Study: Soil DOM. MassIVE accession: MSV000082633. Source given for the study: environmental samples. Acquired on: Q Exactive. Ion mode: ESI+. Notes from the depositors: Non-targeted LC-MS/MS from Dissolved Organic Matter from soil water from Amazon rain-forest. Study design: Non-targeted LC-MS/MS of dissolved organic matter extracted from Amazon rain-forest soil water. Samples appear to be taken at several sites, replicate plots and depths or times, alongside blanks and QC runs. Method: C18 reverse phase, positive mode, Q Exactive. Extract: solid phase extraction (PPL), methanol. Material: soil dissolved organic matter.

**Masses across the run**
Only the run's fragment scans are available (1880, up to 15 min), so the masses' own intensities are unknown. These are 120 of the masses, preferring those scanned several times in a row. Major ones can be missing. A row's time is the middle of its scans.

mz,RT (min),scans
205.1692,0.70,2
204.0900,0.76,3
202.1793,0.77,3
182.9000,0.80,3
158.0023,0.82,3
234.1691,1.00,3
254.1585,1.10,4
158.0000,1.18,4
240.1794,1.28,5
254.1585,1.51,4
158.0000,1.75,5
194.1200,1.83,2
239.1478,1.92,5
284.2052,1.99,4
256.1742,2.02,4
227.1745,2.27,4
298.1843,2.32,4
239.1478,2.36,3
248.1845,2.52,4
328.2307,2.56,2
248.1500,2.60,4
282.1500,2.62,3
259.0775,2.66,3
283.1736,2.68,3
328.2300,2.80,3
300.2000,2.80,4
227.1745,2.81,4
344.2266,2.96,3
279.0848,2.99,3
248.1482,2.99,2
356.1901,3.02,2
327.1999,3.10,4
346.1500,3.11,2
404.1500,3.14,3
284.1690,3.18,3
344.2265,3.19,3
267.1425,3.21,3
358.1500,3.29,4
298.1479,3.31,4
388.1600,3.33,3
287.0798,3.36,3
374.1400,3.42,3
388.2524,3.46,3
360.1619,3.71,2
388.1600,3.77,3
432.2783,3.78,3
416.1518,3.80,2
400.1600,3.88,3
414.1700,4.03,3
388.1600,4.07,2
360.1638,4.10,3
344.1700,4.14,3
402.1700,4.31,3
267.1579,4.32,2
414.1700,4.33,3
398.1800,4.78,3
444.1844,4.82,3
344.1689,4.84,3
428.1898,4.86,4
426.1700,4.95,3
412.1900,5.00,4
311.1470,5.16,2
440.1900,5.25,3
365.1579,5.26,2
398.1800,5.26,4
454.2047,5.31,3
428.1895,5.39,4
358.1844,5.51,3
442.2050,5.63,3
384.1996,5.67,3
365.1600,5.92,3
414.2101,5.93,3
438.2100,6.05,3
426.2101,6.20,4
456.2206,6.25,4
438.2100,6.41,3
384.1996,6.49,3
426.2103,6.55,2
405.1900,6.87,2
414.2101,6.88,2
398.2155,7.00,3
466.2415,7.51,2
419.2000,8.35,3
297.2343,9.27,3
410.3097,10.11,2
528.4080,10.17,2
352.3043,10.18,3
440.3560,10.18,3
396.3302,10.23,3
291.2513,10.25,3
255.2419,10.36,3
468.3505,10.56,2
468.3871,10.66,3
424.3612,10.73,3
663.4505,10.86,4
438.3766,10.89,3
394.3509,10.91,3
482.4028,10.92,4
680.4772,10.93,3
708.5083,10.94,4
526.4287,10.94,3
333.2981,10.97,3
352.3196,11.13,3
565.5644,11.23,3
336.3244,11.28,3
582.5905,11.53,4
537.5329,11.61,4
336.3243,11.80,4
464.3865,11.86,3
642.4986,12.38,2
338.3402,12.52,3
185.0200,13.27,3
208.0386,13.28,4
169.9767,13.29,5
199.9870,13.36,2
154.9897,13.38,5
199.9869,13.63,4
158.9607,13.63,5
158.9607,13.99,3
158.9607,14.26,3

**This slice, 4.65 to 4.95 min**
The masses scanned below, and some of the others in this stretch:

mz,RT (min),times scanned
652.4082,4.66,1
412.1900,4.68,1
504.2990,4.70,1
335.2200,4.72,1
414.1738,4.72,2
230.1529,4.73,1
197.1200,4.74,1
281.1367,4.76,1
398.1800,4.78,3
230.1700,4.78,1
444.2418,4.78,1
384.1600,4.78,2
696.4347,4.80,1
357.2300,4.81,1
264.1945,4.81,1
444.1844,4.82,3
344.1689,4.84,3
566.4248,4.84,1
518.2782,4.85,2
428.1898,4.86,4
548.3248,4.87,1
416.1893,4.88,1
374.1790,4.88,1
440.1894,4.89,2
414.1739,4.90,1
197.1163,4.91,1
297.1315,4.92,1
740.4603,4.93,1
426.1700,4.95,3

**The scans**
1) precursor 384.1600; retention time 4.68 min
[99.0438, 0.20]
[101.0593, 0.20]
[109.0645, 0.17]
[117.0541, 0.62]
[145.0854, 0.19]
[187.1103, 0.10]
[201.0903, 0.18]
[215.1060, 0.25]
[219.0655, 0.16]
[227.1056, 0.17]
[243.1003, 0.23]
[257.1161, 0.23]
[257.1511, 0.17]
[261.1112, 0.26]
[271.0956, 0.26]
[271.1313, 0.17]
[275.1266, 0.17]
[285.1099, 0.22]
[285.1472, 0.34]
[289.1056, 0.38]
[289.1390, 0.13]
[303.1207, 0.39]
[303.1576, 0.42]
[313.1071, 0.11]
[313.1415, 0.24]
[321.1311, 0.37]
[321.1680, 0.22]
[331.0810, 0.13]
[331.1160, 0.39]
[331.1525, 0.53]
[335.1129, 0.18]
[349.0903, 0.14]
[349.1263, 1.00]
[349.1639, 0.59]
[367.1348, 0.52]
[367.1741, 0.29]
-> Mass differences fit NH3 to 367.1348. Small ions: 145.0854 C7H13O3+, 117.0541 C5H9O3+, 109.0645 C7H9O+, 101.0593 C5H9O2+, 99.0438 C5H7O2+.

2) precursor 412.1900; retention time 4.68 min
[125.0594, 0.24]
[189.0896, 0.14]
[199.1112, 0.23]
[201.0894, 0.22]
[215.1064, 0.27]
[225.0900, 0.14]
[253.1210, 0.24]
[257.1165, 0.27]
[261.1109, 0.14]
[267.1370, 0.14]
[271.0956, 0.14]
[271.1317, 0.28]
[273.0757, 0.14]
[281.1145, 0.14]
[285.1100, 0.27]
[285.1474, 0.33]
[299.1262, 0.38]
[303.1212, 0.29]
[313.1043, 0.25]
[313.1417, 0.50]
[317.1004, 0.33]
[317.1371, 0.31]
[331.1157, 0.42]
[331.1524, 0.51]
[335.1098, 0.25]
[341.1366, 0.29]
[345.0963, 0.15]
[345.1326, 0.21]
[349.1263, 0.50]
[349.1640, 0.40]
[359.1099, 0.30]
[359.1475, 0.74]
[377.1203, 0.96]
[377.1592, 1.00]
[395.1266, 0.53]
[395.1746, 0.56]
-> Small ions: 125.0594 C7H9O2+.

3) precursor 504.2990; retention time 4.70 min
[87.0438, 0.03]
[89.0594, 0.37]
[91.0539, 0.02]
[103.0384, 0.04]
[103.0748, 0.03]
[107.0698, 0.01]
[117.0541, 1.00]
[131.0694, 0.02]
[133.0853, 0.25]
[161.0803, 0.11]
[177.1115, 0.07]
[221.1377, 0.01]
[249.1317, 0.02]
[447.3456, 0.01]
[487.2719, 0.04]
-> [M+NH4]+ of C21H42O12, probably COC(=O)COCCOCCOCCOCCOCCOCCOCCOCCOCCO. Likely class: Carboxylic acids and derivatives.
Chance of each structure for C21H42O12 [M+NH4]+:
COC(=O)COCCOCCOCCOCCOCCOCCOCCOCCOCCO (78%)
none of these (22%)
Annotated peaks:
487.2719 C21H43O12+ (loss of NH3)
177.1115 C8H17O4+ (*CCOCCOCCOCCO)
161.0803 C7H13O4+
133.0853 C6H13O3+ (*CCOCCOCCO)
117.0541 C5H9O3+
89.0594 C4H9O2+ (*CCOCCO)

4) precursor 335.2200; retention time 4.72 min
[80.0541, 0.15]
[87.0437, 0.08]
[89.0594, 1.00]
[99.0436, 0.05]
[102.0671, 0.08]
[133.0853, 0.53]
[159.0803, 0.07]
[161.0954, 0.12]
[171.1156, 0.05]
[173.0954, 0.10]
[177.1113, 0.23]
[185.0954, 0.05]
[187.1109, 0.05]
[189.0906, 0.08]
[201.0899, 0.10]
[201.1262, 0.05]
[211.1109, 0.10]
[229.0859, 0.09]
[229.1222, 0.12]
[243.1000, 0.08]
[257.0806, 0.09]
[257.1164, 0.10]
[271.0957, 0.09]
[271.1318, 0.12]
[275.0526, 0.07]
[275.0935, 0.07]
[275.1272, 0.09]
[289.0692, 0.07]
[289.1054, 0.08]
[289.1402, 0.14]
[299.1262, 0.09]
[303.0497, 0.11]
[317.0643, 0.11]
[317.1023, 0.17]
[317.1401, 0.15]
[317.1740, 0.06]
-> Likely formula C20H30O4 ([M+H]+, ion C20H31O4+).
Annotated peaks:
201.1262 C14H17O+ (loss of C6H14O3)
189.0906 C12H13O2+ (loss of C8H18O2)
187.1109 C13H15O+ (loss of C7H16O3)
173.0954 C12H13O+ (loss of C8H18O3)
171.1156 C13H15+ (loss of C7H16O4)
161.0954 C11H13O+ (loss of C9H18O3)
159.0803 C11H11O+ (loss of C9H20O3)
99.0436 C5H7O2+
87.0437 C4H7O2+

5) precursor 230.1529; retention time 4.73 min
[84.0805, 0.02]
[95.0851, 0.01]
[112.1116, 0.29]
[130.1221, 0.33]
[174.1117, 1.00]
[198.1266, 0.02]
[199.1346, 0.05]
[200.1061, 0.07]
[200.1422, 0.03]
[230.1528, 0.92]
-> Ion formula probably C15H20NO+.

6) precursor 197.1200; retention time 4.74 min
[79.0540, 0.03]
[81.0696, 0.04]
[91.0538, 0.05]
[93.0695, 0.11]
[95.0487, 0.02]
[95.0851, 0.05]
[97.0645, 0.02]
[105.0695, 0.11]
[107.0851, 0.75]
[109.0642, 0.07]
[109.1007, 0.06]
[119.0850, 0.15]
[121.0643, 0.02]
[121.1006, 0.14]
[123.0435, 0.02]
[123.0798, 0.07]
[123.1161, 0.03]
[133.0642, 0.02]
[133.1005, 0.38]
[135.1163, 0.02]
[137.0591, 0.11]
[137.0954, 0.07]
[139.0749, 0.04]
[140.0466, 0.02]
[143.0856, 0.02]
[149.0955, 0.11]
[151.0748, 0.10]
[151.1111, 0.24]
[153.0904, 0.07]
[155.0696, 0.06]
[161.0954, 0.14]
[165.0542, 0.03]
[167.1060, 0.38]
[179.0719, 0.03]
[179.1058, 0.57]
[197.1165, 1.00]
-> No annotation.

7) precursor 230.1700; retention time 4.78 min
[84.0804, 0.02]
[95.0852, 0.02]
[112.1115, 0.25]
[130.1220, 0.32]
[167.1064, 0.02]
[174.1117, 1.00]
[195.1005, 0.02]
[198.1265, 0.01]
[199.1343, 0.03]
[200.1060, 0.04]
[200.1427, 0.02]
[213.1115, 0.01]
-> Small ions: 112.1115 C7H14N+.

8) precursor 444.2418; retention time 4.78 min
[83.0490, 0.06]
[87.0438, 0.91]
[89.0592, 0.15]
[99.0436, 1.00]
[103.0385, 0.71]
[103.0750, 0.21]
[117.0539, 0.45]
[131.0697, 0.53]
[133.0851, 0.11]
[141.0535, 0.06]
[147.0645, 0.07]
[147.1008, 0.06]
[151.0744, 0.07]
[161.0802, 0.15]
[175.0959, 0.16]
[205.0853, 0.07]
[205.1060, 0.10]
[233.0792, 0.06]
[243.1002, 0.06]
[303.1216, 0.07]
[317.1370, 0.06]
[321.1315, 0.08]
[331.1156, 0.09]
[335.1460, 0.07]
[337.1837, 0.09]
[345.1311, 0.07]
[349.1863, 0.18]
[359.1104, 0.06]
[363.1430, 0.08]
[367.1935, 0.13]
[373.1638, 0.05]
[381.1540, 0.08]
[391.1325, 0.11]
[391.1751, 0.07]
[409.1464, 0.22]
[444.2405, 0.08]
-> Ion formula probably C19H34N5O7+. The call may need more than this one scan.
Annotated peaks:
444.2405 C19H34N5O7+ (precursor)
349.1863 C17H25N4O4+
243.1002 C15H15O3+
233.0792 C13H13O4+
205.1060 C9H17O5+
205.0853 C12H13O3+
175.0959 C8H15O4+
161.0802 C7H13O4+
151.0744 C9H11O2+
147.1008 C7H15O3+
147.0645 C6H11O4+
141.0535 C7H9O3+
133.0851 C6H13O3+
131.0697 C6H11O3+
117.0539 C5H9O3+
103.0750 C5H11O2+
103.0385 C4H7O3+
99.0436 C5H7O2+
89.0592 C4H9O2+
87.0438 C4H7O2+
83.0490 C5H7O+

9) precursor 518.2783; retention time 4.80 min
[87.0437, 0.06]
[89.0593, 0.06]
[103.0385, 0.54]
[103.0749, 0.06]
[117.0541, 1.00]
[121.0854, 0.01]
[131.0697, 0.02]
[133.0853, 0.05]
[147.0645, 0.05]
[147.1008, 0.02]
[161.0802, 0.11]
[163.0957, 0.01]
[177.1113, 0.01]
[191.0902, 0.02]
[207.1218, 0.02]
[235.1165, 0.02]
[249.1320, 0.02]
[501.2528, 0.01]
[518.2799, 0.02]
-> [M+NH4]+ of C21H40O13; best candidate, uncertain: COC(=O)COCCOCCOCCOCCOCCOCCOCCOCCOCC(=O)O. Likely class: Carboxylic acids and derivatives.
Chance of each structure for C21H40O13 [M+NH4]+:
COC(=O)COCCOCCOCCOCCOCCOCCOCCOCCOCC(=O)O (67%)
none of these (33%)
Annotated peaks:
518.2799 C21H44NO13+ (precursor)
161.0802 C7H13O4+
147.0645 C6H11O4+
133.0853 C6H13O3+
117.0541 C5H9O3+
103.0749 C5H11O2+
103.0385 C4H7O3+
89.0593 C4H9O2+
87.0437 C4H7O2+

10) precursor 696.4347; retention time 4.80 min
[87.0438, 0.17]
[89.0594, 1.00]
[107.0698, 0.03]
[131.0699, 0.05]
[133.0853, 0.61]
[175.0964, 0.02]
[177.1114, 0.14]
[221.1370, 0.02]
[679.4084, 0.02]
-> [M+NH4]+ of C30H62O16, probably HO-PEG15-OH, OCCOCCOCCOCCOCCOCCOCCOCCOCCOCCOCCOCCOCCOCCOCCO. Likely class: Organooxygen compounds.
Chance of each structure for C30H62O16 [M+NH4]+:
HO-PEG15-OH, OCCOCCOCCOCCOCCOCCOCCOCCOCCOCCOCCOCCOCCOCCOCCO (89%)
none of these (11%)
Annotated peaks:
177.1114 C8H17O4+ (*CCOCCOCCOCCO)
133.0853 C6H13O3+ (*CCOCCOCCO)
131.0699 C6H11O3+
89.0594 C4H9O2+ (*CCOCCO)
87.0438 C4H7O2+

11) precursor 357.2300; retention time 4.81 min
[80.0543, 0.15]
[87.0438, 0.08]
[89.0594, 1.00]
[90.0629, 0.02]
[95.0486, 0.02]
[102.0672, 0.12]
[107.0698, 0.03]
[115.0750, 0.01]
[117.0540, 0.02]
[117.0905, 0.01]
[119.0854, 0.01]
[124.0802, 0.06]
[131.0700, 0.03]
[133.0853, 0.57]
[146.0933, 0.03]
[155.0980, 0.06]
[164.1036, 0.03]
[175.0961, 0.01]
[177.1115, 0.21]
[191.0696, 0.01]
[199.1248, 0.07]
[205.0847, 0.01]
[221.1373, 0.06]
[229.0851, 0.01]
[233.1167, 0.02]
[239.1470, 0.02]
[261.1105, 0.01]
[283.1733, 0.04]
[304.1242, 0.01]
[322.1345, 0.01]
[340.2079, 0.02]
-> Small ions: 133.0853 C6H13O3+, 89.0594 C4H9O2+, 87.0438 C4H7O2+. Often a marker: 133.0853 (polyethylene glycol unit), 89.0594 (polyethylene glycol unit); isomers are possible.

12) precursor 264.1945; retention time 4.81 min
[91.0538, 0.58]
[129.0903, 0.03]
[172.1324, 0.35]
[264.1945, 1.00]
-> Likely formula C16H26NO2 ([M]+, ion C16H26NO2+).
Chance of each structure:
COC(=O)CCCCC[N+](C)(C)Cc1ccccc1 as [M]+ (in silico) (21%)
methyl 6-[benzyl(ethyl)amino]hexanoate, CCN(CCCCCC(=O)OC)Cc1ccccc1 as [M+H]+ (9%)
none of these (70%)
Annotated peaks:
264.1945 C16H26NO2+ (precursor)
172.1324 C9H18NO2+ (loss of C7H8)
129.0903 C7H13O2+ (loss of C9H13N)
91.0538 C7H7+ (loss of C9H19NO2)

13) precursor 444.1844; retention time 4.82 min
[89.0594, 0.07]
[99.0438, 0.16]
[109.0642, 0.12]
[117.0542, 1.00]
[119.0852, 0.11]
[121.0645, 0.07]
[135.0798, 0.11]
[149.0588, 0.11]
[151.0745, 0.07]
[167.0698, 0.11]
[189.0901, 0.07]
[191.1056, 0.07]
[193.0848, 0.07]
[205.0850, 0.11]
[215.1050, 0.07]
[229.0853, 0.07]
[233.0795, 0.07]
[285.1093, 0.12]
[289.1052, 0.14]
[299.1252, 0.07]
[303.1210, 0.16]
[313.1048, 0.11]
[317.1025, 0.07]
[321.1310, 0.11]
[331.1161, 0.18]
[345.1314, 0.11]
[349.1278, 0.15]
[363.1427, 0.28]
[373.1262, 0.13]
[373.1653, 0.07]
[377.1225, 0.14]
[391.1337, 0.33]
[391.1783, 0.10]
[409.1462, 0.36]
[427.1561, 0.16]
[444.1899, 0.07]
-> Likely formula C20H26O10 ([M+NH4]+, ion C20H30NO10+).
Annotated peaks:
409.1462 C20H25O9+ (loss of H2O + NH3)
377.1225 C19H21O8+
373.1262 C20H21O7+
363.1427 C19H23O7+
349.1278 C18H21O7+
345.1314 C19H21O6+
331.1161 C18H19O6+
321.1310 C17H21O6+ (loss of C3H9NO4)
313.1048 C18H17O5+
303.1210 C17H19O5+
233.0795 C13H13O4+
229.0853 C14H13O3+
215.1050 C14H15O2+
205.0850 C12H13O3+
193.0848 C11H13O3+
191.1056 C12H15O2+
189.0901 C12H13O2+
167.0698 C9H11O3+
151.0745 C9H11O2+
149.0588 C9H9O2+
135.0798 C9H11O+
121.0645 C8H9O+
119.0852 C9H11+
117.0542 C5H9O3+
109.0642 C7H9O+
99.0438 C5H7O2+
89.0594 C4H9O2+

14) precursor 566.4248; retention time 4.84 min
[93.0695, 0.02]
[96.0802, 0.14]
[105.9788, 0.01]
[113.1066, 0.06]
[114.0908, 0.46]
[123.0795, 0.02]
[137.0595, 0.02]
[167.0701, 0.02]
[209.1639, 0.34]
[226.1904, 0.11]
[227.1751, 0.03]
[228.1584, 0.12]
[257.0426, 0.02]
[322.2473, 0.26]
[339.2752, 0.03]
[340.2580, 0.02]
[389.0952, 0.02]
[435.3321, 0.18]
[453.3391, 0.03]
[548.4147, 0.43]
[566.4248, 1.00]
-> [M+H]+ of C30H55N5O5; best candidate, uncertain: O=C1CCCCCNC(=O)CCCCCNC(=O)CCCCCNC(=O)CCCCCNC(=O)CCCCCN1.
Chance of each structure for C30H55N5O5 [M+H]+:
O=C1CCCCCNC(=O)CCCCCNC(=O)CCCCCNC(=O)CCCCCNC(=O)CCCCCN1 (58%)
none of these (42%)
Annotated peaks:
566.4248 C30H56N5O5+ (precursor)
548.4147 C30H54N5O4+ (loss of H2O)
435.3321 C24H43N4O3+ (loss of C6H13NO2)
340.2580 C18H34N3O3+
322.2473 C18H32N3O2+
228.1584 C12H22NO3+
227.1751 C12H23N2O2+
226.1904 C12H24N3O+
209.1639 C12H21N2O+
167.0701 C9H11O3+
137.0595 C8H9O2+
123.0795 C8H11O+
114.0908 C6H12NO+
113.1066 C6H13N2+
96.0802 C6H10N+
93.0695 C7H9+

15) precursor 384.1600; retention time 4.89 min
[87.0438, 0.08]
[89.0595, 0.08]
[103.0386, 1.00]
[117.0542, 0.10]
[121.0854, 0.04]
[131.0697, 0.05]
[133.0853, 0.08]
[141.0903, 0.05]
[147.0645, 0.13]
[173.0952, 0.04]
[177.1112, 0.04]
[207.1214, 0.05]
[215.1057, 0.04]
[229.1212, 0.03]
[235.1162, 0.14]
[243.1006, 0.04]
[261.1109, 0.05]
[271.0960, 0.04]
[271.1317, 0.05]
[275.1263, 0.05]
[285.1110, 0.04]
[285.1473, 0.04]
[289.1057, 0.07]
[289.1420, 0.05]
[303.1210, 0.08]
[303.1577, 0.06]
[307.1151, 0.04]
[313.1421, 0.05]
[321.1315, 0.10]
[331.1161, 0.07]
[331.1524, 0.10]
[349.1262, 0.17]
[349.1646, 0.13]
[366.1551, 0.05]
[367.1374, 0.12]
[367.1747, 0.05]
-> Small ions: 147.0645 C6H11O4+, 133.0853 C6H13O3+, 117.0542 C5H9O3+, 103.0386 C4H7O3+, 89.0595 C4H9O2+, 87.0438 C4H7O2+.

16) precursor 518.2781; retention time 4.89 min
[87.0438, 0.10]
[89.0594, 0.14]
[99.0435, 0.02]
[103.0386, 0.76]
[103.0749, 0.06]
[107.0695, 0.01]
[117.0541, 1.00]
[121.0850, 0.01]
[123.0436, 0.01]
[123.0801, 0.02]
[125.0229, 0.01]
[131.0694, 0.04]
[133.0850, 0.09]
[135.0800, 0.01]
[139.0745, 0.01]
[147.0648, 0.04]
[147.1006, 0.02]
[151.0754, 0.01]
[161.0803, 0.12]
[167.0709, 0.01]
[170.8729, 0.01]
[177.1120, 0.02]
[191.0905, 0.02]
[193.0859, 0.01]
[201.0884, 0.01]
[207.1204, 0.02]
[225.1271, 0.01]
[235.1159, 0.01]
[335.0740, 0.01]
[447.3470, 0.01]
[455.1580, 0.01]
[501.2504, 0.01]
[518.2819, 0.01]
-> [M+NH4]+ of C21H40O13; best candidate, uncertain: COC(=O)COCCOCCOCCOCCOCCOCCOCCOCCOCC(=O)O. Likely class: Carboxylic acids and derivatives.
Chance of each structure for C21H40O13 [M+NH4]+:
COC(=O)COCCOCCOCCOCCOCCOCCOCCOCCOCC(=O)O (67%)
none of these (33%)
Annotated peaks:
518.2819 C21H44NO13+ (precursor)
161.0803 C7H13O4+
147.0648 C6H11O4+
133.0850 C6H13O3+
117.0541 C5H9O3+
103.0749 C5H11O2+
103.0386 C4H7O3+
89.0594 C4H9O2+
87.0438 C4H7O2+

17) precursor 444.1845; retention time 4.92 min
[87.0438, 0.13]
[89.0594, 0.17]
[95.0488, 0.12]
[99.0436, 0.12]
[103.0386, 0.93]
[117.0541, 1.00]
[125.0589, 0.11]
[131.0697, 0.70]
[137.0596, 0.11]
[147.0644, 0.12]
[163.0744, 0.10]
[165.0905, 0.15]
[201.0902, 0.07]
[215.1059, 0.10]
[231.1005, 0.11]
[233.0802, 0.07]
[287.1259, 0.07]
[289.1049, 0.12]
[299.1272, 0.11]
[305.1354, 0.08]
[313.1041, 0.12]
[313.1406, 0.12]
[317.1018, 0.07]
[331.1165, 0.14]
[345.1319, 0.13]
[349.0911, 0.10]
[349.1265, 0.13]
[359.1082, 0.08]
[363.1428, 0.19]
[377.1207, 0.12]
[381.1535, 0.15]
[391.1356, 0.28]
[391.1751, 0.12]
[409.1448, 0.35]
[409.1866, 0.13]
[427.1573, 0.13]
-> Ion formula probably C20H30NO10+.
Chance of each structure for C20H26O10 [M+NH4]+:
yadanziolide A, CC1=CC(=O)C(O)C2(C)C1CC1OC(=O)C(O)C3(O)C4(CO)OCC13C2C(O)C4O (18%)
none of these (82%)
Annotated peaks:
427.1573 C20H27O10+ (loss of NH3)
381.1535 C19H25O8+ (loss of CH5NO2)
377.1207 C19H21O8+
363.1428 C19H23O7+
349.1265 C18H21O7+
349.0911 C17H17O8+
345.1319 C19H21O6+
331.1165 C18H19O6+
317.1018 C17H17O6+
299.1272 C18H19O4+
287.1259 C17H19O4+
233.0802 C13H13O4+
231.1005 C14H15O3+
215.1059 C14H15O2+
201.0902 C13H13O2+
165.0905 C10H13O2+
163.0744 C10H11O2+
147.0644 C6H11O4+
137.0596 C8H9O2+
131.0697 C6H11O3+
125.0589 C7H9O2+
117.0541 C5H9O3+
103.0386 C4H7O3+
99.0436 C5H7O2+
95.0488 C6H7O+
89.0594 C4H9O2+
87.0438 C4H7O2+

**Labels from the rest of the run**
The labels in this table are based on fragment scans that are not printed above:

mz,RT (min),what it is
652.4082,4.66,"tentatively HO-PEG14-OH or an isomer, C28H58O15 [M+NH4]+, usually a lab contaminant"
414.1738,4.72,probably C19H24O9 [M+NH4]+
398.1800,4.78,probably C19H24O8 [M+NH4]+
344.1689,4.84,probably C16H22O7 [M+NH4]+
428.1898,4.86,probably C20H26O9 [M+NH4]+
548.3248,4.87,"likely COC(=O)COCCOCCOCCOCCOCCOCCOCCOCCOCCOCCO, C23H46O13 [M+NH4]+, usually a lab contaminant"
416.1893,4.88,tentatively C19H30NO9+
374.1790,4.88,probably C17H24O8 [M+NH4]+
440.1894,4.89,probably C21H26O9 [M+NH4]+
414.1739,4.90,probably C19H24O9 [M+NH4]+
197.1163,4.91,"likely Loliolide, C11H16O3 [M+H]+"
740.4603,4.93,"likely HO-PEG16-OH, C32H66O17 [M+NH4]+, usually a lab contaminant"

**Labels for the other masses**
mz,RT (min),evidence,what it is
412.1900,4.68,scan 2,no label
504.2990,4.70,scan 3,"likely COC(=O)COCCOCCOCCOCCOCCOCCOCCOCCOCCO, C21H42O12 [M+NH4]+, usually a lab contaminant"
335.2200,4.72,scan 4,probably C20H30O4 [M+H]+
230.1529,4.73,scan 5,tentatively C15H20NO+
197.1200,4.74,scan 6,no label
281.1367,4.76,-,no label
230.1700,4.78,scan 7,no label
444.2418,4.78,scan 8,tentatively C19H34N5O7+
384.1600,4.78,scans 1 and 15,no label
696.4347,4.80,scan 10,"likely HO-PEG15-OH, C30H62O16 [M+NH4]+, usually a lab contaminant"
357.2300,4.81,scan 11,no label
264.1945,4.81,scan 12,probably C16H26NO2 [M]+
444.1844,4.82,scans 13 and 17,probably C20H26O10 [M+NH4]+
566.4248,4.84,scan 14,"tentatively O=C1CCCCCNC(=O)CCCCCNC(=O)CCCCCNC(=O)CCCCCNC(=O)CCCCCN1, C30H55N5O5 [M+H]+, usually a lab contaminant"
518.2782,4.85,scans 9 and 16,"tentatively COC(=O)COCCOCCOCCOCCOCCOCCOCCOCCOCC(=O)O, C21H40O13 [M+NH4]+, usually a lab contaminant"
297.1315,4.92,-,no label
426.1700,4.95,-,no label